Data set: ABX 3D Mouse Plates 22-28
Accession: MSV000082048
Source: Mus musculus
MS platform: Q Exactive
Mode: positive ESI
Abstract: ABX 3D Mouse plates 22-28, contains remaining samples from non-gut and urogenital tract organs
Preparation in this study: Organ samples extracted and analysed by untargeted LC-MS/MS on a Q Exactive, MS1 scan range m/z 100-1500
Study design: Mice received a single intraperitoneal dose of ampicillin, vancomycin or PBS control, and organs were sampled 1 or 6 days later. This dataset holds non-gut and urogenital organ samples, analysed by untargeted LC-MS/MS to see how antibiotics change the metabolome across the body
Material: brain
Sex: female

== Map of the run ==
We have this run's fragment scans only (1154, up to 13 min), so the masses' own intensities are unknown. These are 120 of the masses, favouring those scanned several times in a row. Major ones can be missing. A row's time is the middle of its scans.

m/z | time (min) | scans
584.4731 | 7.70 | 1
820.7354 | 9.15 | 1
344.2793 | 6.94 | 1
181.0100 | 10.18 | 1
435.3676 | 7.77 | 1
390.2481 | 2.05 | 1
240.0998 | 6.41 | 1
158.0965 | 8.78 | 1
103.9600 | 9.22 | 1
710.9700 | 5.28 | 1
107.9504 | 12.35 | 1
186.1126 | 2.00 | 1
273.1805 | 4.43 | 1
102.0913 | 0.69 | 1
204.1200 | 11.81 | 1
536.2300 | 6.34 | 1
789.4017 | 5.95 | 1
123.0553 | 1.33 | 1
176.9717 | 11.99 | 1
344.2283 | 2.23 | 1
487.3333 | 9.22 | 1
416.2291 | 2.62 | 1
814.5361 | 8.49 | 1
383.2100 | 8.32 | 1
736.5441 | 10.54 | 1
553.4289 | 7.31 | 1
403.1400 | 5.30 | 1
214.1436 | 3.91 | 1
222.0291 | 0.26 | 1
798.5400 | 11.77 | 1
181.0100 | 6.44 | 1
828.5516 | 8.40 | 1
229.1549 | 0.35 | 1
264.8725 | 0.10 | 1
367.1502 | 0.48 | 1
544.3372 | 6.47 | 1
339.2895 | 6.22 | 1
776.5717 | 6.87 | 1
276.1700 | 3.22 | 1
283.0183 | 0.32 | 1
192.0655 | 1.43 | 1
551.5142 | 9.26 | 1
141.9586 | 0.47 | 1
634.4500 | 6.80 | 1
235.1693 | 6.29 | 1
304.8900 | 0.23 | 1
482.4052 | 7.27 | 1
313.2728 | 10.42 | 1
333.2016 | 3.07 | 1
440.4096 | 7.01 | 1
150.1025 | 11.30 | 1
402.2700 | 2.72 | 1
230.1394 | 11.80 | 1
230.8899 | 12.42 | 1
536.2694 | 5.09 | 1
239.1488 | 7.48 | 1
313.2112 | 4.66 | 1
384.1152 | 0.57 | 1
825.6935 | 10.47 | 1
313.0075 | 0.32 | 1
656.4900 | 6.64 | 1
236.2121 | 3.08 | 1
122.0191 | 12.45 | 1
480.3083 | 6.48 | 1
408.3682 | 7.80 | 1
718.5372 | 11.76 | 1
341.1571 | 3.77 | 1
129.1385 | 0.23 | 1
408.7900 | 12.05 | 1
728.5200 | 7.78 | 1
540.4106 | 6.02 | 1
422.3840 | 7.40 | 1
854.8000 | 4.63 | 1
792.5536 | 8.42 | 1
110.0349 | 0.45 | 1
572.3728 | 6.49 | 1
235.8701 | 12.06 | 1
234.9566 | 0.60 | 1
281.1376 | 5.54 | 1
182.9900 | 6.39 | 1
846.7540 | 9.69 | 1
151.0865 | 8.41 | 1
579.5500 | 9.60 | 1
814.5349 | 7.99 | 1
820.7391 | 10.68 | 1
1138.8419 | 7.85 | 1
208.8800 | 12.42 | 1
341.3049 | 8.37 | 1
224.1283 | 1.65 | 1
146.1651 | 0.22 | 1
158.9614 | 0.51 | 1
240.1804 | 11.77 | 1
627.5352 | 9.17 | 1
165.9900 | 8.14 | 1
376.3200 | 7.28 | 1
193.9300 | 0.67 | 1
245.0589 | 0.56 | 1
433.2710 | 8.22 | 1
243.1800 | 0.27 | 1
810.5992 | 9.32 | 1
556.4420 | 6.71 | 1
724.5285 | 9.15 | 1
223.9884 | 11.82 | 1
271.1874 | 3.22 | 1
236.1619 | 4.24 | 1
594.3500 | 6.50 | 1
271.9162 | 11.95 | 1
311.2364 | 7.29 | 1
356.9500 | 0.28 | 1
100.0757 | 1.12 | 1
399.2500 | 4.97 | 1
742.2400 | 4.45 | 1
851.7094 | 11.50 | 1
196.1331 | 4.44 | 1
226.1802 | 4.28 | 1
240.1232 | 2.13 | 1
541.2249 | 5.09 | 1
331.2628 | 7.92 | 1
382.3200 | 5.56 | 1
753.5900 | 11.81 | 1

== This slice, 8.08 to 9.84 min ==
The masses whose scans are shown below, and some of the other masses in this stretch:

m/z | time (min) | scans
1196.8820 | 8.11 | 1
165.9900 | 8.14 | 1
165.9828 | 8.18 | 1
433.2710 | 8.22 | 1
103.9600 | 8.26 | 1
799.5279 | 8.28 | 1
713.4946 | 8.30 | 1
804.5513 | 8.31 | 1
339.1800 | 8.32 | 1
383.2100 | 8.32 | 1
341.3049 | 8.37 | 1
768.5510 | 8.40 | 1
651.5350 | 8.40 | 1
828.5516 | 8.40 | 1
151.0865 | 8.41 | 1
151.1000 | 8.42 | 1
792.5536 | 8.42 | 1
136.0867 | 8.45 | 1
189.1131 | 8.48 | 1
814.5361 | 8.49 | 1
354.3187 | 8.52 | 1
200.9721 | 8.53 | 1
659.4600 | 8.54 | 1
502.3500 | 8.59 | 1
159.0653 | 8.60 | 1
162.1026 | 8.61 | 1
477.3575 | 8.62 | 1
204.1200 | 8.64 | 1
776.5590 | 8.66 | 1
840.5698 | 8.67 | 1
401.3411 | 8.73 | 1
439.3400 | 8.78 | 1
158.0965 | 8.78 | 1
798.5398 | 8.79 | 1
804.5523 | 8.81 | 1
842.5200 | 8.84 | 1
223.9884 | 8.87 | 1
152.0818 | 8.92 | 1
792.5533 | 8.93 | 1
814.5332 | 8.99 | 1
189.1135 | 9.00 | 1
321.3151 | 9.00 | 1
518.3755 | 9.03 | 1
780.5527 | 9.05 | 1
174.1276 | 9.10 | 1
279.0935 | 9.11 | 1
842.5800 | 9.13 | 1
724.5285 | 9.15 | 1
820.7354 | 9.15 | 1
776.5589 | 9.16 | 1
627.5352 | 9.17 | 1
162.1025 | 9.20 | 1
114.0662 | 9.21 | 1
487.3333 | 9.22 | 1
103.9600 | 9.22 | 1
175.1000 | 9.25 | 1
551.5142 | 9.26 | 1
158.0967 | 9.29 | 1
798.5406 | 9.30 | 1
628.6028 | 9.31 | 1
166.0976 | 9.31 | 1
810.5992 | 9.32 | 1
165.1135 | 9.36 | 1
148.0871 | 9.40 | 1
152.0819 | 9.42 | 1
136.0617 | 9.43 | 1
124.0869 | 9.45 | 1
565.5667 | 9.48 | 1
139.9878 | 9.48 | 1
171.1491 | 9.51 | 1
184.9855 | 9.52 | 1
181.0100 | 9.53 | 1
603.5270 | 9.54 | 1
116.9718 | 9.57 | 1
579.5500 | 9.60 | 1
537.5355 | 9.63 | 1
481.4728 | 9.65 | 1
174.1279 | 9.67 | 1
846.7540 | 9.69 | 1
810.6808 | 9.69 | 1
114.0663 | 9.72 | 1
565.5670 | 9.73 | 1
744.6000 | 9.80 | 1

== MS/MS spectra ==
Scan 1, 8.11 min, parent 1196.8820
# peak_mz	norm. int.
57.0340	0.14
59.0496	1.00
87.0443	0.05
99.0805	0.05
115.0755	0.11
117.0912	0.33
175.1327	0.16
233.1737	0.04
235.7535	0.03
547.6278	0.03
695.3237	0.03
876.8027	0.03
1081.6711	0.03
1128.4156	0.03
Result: Tentatively CC(O)COC(C)COC(C)COC(C)COC(C)COC(C)COC(C)COC(C)COC(C)COC(C)COC(C)COC(C)COC(C)COC(C)COC(C)COC(C)COC(C)COC(C)COC(C)COC(C)CO (C60H122O21, [M+NH4]+).
Possible structures for C60H122O21 [M+NH4]+ (probability): CC(O)COC(C)COC(C)COC(C)COC(C)COC(C)COC(C)COC(C)COC(C)COC(C)COC(C)COC(C)COC(C)COC(C)COC(C)COC(C)COC(C)COC(C)COC(C)COC(C)CO 0.53 | not listed 0.47
Peaks: 175.1327 C9H19O3+ | 117.0912 C6H13O2+ | 115.0755 C6H11O2+ | 99.0805 C6H11O+ | 87.0443 C4H7O2+ | 59.0496 C3H7O+ | 57.0340 C3H5O+

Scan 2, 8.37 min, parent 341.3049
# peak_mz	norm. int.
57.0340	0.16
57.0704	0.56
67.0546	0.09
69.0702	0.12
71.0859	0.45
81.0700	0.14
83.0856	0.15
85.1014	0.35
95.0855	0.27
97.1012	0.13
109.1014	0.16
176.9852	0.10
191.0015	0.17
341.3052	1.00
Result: The ion is C21H41O3+. Likely class: Glycerolipids. Possibly formed in the source.
Peaks: 341.3052 C21H41O3+ (precursor) | 109.1014 C8H13+ | 97.1012 C7H13+ | 95.0855 C7H11+ | 85.1014 C6H13+ | 83.0856 C6H11+ | 81.0700 C6H9+ | 71.0859 C5H11+ | 69.0702 C5H9+ | 67.0546 C5H7+ | 57.0704 C4H9+ | 57.0340 C3H5O+

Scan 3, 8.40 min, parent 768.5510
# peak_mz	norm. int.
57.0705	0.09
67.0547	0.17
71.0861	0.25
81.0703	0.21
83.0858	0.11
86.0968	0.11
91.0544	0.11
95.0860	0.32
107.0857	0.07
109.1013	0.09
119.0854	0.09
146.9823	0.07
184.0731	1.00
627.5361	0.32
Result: Tentative composition C43H79NO8P+. Likely class: Glycerophospholipids.
Peaks: 627.5361 C41H71O4+ | 184.0731 C5H15NO4P+ | 119.0854 C9H11+ | 109.1013 C8H13+ | 107.0857 C8H11+ | 95.0860 C7H11+ | 91.0544 C7H7+ | 86.0968 C5H12N+ | 83.0858 C6H11+ | 81.0703 C6H9+ | 71.0861 C5H11+ | 67.0547 C5H7+ | 57.0705 C4H9+

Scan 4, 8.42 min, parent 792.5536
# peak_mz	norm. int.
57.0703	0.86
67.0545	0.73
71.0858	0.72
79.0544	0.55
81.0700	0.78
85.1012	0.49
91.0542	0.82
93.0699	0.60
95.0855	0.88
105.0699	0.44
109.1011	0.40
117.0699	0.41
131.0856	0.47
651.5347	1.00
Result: The ion is C45H79NO8P+.
Peaks: 651.5347 C43H71O4+ | 131.0856 C10H11+ | 117.0699 C9H9+ | 109.1011 C8H13+ | 105.0699 C8H9+ | 95.0855 C7H11+ | 93.0699 C7H9+ | 91.0542 C7H7+ | 85.1012 C6H13+ | 81.0700 C6H9+ | 79.0544 C6H7+ | 71.0858 C5H11+ | 67.0545 C5H7+ | 57.0703 C4H9+

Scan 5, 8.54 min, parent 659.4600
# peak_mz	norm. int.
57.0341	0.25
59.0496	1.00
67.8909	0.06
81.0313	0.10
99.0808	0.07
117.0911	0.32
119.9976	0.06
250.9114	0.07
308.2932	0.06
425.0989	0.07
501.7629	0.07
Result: Small ions: 117.0911 C6H13O2+, 99.0808 C6H11O+, 59.0496 C3H7O+, 57.0341 C3H5O+. Ranked ion formulas (unconfirmed): C36H64N2NaO7+, score 0.09.

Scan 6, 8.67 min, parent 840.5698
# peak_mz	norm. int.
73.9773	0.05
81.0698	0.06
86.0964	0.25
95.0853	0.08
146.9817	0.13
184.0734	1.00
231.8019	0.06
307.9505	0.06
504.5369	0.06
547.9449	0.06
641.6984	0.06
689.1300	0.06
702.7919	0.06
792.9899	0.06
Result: Tentative composition C44H84NNaO10P+. Another ion of the same compound would help confirm this.
Peaks: 146.9817 C2H5NaO4P+ | 95.0853 C7H11+ | 86.0964 C5H12N+ | 81.0698 C6H9+

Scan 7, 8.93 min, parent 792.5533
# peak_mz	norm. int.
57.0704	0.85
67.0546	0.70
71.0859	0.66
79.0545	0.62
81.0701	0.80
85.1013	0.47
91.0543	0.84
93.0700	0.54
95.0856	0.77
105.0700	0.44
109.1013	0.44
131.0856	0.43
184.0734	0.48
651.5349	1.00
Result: The ion is C45H79NO8P+. Likely class: Glycerophospholipids.
Peaks: 651.5349 C43H71O4+ | 184.0734 C5H15NO4P+ | 131.0856 C10H11+ | 109.1013 C8H13+ | 105.0700 C8H9+ | 95.0856 C7H11+ | 93.0700 C7H9+ | 91.0543 C7H7+ | 85.1013 C6H13+ | 81.0701 C6H9+ | 79.0545 C6H7+ | 71.0859 C5H11+ | 67.0546 C5H7+ | 57.0704 C4H9+

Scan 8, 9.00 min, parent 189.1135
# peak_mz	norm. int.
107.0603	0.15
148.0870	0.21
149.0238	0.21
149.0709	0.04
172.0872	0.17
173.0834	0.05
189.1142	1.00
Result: The ion is C10H13N4+.
Peaks: 189.1142 C10H13N4+ (precursor) | 172.0872 C10H10N3+ | 148.0870 C8H10N3+ | 107.0603 C6H7N2+

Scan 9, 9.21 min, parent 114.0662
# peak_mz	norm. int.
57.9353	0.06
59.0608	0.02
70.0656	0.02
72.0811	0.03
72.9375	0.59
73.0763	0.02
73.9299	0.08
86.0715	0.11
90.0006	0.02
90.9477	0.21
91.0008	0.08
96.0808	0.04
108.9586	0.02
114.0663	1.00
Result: The ion is C4H8N3O+.

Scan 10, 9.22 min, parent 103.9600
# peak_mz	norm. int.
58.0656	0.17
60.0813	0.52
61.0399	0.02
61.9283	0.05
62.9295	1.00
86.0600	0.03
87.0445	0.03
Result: Reads as inorganic or metal-containing ion. A better scan would help confirm this.

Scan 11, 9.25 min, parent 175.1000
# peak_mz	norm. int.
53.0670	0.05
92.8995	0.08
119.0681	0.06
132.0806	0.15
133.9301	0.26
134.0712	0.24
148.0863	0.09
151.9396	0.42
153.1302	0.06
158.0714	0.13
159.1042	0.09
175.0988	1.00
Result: Small ions: 132.0806 C9H10N+.

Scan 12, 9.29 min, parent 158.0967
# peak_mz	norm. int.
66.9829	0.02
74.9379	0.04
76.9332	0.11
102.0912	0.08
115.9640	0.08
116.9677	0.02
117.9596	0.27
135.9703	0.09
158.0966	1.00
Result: Reads as inorganic or metal-containing ion.

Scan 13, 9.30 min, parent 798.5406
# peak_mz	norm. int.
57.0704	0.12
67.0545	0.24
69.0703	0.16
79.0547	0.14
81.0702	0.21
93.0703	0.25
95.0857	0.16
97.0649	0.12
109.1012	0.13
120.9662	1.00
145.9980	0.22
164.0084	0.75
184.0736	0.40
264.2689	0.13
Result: The ion is C45H78NNaO7P+. Likely class: Glycerophospholipids.
Peaks: 264.2689 C18H34N+ | 164.0084 C2H8NNaO4P+ | 145.9980 C2H6NNaO3P+ | 109.1012 C8H13+ | 97.0649 C6H9O+ | 95.0857 C7H11+ | 93.0703 C7H9+ | 81.0702 C6H9+ | 79.0547 C6H7+ | 69.0703 C5H9+ | 67.0545 C5H7+ | 57.0704 C4H9+

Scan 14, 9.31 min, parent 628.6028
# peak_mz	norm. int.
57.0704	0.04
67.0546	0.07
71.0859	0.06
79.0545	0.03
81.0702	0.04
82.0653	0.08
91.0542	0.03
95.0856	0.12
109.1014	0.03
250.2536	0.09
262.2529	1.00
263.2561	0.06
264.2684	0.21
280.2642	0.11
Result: A weak lead: Cer 42:3;O2, C42H79NO3, [M+H-H2O]+.
Peaks: 280.2642 C18H34NO+ | 264.2684 C18H34N+ | 262.2529 C18H32N+ | 250.2536 C17H32N+ | 95.0856 C7H11+ | 82.0653 C5H8N+ | 71.0859 C5H11+ | 67.0546 C5H7+

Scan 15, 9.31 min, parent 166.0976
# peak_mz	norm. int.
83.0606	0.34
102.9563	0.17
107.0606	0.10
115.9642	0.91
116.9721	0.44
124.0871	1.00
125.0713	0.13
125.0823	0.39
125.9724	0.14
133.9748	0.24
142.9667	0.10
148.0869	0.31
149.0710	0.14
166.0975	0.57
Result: The ion is C8H12N3O+. A better scan would help confirm this.

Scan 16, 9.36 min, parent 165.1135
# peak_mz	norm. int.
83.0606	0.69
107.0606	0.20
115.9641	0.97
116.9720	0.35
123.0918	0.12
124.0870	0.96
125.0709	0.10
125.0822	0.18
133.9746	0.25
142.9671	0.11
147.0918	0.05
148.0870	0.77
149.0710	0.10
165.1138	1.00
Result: Tentative composition C8H13N4+.
Peaks: 165.1138 C8H13N4+ (precursor) | 148.0870 C8H10N3+ | 125.0822 C5H9N4+ | 124.0870 C6H10N3+ | 123.0918 C7H11N2+ | 107.0606 C6H7N2+ | 83.0606 C4H7N2+

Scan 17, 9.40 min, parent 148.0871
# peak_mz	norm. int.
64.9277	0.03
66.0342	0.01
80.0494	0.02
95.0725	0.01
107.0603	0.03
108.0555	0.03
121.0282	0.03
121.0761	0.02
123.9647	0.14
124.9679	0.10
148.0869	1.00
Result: Likely formula C8H9N3 ([M+H]+, ion C8H10N3+).

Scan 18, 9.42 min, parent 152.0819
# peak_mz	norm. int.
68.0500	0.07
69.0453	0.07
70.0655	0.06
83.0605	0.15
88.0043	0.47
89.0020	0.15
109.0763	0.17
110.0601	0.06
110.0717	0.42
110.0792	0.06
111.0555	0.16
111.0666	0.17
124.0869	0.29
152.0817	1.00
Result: The ion is C7H10N3O+.
Peaks: 152.0817 C7H10N3O+ (precursor) | 124.0869 C6H10N3+ | 111.0555 C5H7N2O+ | 110.0717 C5H8N3+ | 110.0601 C6H8NO+ | 109.0763 C6H9N2+ | 83.0605 C4H7N2+ | 70.0655 C4H8N+ | 69.0453 C3H5N2+ | 68.0500 C4H6N+

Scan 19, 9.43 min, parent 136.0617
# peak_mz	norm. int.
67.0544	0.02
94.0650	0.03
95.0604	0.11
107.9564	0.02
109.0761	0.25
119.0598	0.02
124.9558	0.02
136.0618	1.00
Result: The ion is C5H6N5+.

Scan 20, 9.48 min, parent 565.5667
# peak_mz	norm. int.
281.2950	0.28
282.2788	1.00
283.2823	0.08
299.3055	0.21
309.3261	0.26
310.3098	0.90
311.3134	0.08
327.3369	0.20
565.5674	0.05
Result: Likely N-[2-(hexadecanoylamino)ethyl]octadecanamide, CCCCCCCCCCCCCCCCCC(=O)NCCNC(=O)CCCCCCCCCCCCCCC or a close isomer (C36H72N2O2, [M+H]+). Likely class: Fatty Acyls.
Peaks: 565.5674 C36H73N2O2+ (precursor) | 327.3369 C20H43N2O+ | 310.3098 C20H40NO+ | 309.3261 C20H41N2+ | 299.3055 C18H39N2O+ | 282.2788 C18H36NO+ | 281.2950 C18H37N2+

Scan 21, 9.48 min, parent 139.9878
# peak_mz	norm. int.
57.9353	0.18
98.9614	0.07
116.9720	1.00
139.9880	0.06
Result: Reads as inorganic or metal-containing ion.

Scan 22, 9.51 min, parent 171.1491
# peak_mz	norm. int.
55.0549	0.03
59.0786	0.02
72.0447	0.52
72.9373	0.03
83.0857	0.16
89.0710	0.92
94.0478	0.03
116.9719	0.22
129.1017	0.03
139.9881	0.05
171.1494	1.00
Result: Tentatively 3-Cyclohexyl-1,1-dimethylurea, CN(C)C(=O)NC1CCCCC1 (C9H18N2O, [M+H]+).
Possible structures for C9H18N2O [M+H]+ (probability): 3-Cyclohexyl-1,1-dimethylurea, CN(C)C(=O)NC1CCCCC1 0.58 | not listed 0.42
Peaks: 171.1494 C9H19N2O+ (precursor) | 89.0710 C3H9N2O+ | 83.0857 C6H11+ | 72.0447 C3H6NO+

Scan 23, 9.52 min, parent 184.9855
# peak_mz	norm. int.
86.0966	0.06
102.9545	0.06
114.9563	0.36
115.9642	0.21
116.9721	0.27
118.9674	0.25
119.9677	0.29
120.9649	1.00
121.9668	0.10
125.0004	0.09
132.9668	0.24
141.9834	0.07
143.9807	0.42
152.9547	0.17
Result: Reads as inorganic or metal-containing ion.

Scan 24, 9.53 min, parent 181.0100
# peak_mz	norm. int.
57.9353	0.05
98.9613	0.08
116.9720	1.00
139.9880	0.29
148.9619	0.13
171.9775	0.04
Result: Reads as inorganic or metal-containing ion.

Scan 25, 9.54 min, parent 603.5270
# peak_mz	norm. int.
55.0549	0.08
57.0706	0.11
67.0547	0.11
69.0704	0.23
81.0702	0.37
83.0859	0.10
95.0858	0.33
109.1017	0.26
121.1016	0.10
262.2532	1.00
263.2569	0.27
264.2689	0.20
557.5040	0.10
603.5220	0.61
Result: Small ions: 121.1016 C9H13+, 109.1017 C8H13+, 95.0858 C7H11+, 83.0859 C6H11+, 81.0702 C6H9+, 69.0704 C5H9+, 67.0547 C5H7+.

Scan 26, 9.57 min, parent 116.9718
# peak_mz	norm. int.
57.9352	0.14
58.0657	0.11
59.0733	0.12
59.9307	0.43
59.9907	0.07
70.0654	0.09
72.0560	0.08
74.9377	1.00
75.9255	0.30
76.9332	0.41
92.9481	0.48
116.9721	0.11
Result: Reads as inorganic or metal-containing ion.

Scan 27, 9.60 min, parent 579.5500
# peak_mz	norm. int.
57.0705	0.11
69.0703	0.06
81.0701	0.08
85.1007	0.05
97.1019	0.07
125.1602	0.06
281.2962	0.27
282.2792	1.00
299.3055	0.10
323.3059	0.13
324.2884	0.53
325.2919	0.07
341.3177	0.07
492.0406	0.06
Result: Small ions: 85.1007 C6H13+, 81.0701 C6H9+, 69.0703 C5H9+, 57.0705 C4H9+.

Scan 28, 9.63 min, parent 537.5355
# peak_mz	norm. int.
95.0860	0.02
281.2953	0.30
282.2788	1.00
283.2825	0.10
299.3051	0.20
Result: [M+H]+ of C34H68N2O2; a weak lead is N-[2-(hexadecanoylamino)ethyl]hexadecanamide, CCCCCCCCCCCCCCCC(=O)NCCNC(=O)CCCCCCCCCCCCCCC or something close to it. Likely class: Fatty Acyls.
Peaks: 299.3051 C18H39N2O+ | 282.2788 C18H36NO+ | 281.2953 C18H37N2+

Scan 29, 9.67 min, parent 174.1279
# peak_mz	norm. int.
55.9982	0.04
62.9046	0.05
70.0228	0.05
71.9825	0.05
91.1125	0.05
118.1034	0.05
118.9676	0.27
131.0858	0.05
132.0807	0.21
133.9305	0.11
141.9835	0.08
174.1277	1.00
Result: Likely formula C12H15N ([M+H]+, ion C12H16N+).

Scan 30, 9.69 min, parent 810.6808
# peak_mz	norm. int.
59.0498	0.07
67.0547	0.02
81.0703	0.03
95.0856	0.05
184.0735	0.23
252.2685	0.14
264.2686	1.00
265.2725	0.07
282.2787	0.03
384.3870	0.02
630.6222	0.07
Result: Level 3: HexCer 18:1;O2/24:1 | C48H91NO8 | [M+H]+.
Peaks: 264.2686 C18H34N+ | 252.2685 C17H34N+ | 95.0856 C7H11+ | 59.0498 C3H7O+

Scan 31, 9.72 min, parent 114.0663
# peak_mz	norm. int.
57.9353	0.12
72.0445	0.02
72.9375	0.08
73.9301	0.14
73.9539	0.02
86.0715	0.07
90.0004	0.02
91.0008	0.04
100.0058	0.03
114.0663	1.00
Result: Tentative composition C4H8N3O+.

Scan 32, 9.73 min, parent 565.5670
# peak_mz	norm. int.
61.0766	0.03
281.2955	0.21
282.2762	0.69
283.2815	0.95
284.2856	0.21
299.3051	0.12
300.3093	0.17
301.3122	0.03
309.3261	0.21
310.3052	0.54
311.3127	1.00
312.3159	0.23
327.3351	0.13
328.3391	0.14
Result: The ion is C36H73N2O2+. Much of the strong signal is not assigned to this ion.

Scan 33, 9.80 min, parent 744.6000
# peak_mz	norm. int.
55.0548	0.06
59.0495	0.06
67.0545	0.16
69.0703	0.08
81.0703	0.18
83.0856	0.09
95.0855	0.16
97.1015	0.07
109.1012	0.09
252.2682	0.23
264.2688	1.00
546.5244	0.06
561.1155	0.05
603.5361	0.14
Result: Likely formula C42H81NO9 ([M+H]+, ion C42H82NO9+). Likely class: Sphingolipids. A better scan would help confirm this.
Peaks: 603.5361 C39H71O4+ | 546.5244 C36H68NO2+ | 264.2688 C18H34N+ | 252.2682 C17H34N+ | 109.1012 C8H13+ | 97.1015 C7H13+ | 95.0855 C7H11+ | 83.0856 C6H11+ | 81.0703 C6H9+ | 69.0703 C5H9+ | 67.0545 C5H7+ | 59.0495 C3H7O+ | 55.0548 C4H7+

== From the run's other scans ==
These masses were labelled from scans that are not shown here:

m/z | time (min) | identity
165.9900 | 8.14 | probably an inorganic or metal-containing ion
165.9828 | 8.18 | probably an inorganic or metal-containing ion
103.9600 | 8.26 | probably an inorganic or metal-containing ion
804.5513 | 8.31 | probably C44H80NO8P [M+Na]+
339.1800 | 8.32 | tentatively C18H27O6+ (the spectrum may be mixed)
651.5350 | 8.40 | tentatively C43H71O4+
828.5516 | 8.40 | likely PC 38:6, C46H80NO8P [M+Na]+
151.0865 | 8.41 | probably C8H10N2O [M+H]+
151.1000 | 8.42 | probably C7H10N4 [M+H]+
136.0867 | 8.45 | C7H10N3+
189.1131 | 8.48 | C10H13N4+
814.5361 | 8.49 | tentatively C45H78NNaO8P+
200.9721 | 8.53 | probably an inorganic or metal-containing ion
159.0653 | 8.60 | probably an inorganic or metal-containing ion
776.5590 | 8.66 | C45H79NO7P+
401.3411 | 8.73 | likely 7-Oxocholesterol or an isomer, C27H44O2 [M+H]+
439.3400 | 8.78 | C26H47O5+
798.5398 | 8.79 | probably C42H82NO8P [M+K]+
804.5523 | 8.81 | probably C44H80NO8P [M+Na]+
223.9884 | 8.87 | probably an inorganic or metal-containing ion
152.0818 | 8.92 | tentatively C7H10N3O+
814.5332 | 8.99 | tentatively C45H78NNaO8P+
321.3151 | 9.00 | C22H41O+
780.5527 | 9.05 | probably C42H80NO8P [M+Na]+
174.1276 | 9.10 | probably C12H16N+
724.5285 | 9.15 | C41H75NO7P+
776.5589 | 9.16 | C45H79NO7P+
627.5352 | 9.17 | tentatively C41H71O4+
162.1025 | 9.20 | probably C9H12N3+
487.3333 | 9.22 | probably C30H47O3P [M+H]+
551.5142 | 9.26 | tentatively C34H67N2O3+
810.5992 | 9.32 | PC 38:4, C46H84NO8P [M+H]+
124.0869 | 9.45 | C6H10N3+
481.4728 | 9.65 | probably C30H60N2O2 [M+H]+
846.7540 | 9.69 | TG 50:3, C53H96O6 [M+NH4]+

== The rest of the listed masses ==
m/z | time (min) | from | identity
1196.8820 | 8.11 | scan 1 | tentatively CC(O)COC(C)COC(C)COC(C)COC(C)COC(C)COC(C)COC(C)COC(C)COC(C)COC(C)COC(C)COC(C)COC(C)COC(C)COC(C)COC(C)COC(C)COC(C)COC(C)CO, C60H122O21 [M+NH4]+, usually a lab contaminant
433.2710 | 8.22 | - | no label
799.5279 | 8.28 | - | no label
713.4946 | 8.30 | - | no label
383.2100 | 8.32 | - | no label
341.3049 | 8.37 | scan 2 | C21H41O3+
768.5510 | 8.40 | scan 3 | tentatively C43H79NO8P+
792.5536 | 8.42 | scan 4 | C45H79NO8P+
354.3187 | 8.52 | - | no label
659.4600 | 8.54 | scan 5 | no label
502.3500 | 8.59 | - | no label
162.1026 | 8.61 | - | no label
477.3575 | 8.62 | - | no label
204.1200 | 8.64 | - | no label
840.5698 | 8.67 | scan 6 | tentatively C44H84NNaO10P+
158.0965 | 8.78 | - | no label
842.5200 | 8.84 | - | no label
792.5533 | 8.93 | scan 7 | C45H79NO8P+
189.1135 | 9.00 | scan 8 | C10H13N4+
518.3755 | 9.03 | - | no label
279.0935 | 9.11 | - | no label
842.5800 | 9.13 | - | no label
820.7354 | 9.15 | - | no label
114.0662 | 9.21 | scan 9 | probably C4H8N3O+
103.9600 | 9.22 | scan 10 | probably an inorganic or metal-containing ion
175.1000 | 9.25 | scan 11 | no label
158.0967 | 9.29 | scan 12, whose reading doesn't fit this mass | no label
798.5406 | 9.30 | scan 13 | C45H78NNaO7P+
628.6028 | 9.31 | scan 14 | tentatively Cer 42:3;O2, C42H79NO3 [M+H-H2O]+
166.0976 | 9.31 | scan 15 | probably C8H12N3O+
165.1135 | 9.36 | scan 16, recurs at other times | tentatively C8H13N4+ (perhaps background, or a peak's tail)
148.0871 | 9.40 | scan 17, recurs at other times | probably C8H9N3 [M+H]+ (perhaps background, or a peak's tail)
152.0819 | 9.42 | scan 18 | C7H10N3O+
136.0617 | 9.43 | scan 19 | probably C5H6N5+
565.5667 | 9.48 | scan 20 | likely N-[2-(hexadecanoylamino)ethyl]octadecanamide or an isomer, C36H72N2O2 [M+H]+, usually a lab contaminant
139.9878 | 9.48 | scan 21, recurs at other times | probably an inorganic or metal-containing ion (perhaps background, or a peak's tail)
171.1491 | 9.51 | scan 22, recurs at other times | tentatively 3-Cyclohexyl-1,1-dimethylurea, C9H18N2O [M+H]+ (perhaps background, or a peak's tail)
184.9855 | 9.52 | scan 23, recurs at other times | probably an inorganic or metal-containing ion (perhaps background, or a peak's tail)
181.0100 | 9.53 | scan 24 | probably an inorganic or metal-containing ion
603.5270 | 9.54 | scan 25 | no label
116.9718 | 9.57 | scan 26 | probably an inorganic or metal-containing ion
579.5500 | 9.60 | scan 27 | no label
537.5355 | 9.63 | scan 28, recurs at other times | tentatively N-[2-(hexadecanoylamino)ethyl]hexadecanamide or an isomer, C34H68N2O2 [M+H]+, usually a lab contaminant (perhaps background, or a peak's tail)
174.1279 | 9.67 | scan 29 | probably C12H15N [M+H]+
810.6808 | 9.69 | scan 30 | HexCer 18:1;O2/24:1, C48H91NO8 [M+H]+
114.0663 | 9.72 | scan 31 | tentatively C4H8N3O+
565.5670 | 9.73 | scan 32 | probably C36H73N2O2+ (the spectrum may be mixed)
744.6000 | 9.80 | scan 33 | probably C42H81NO9 [M+H]+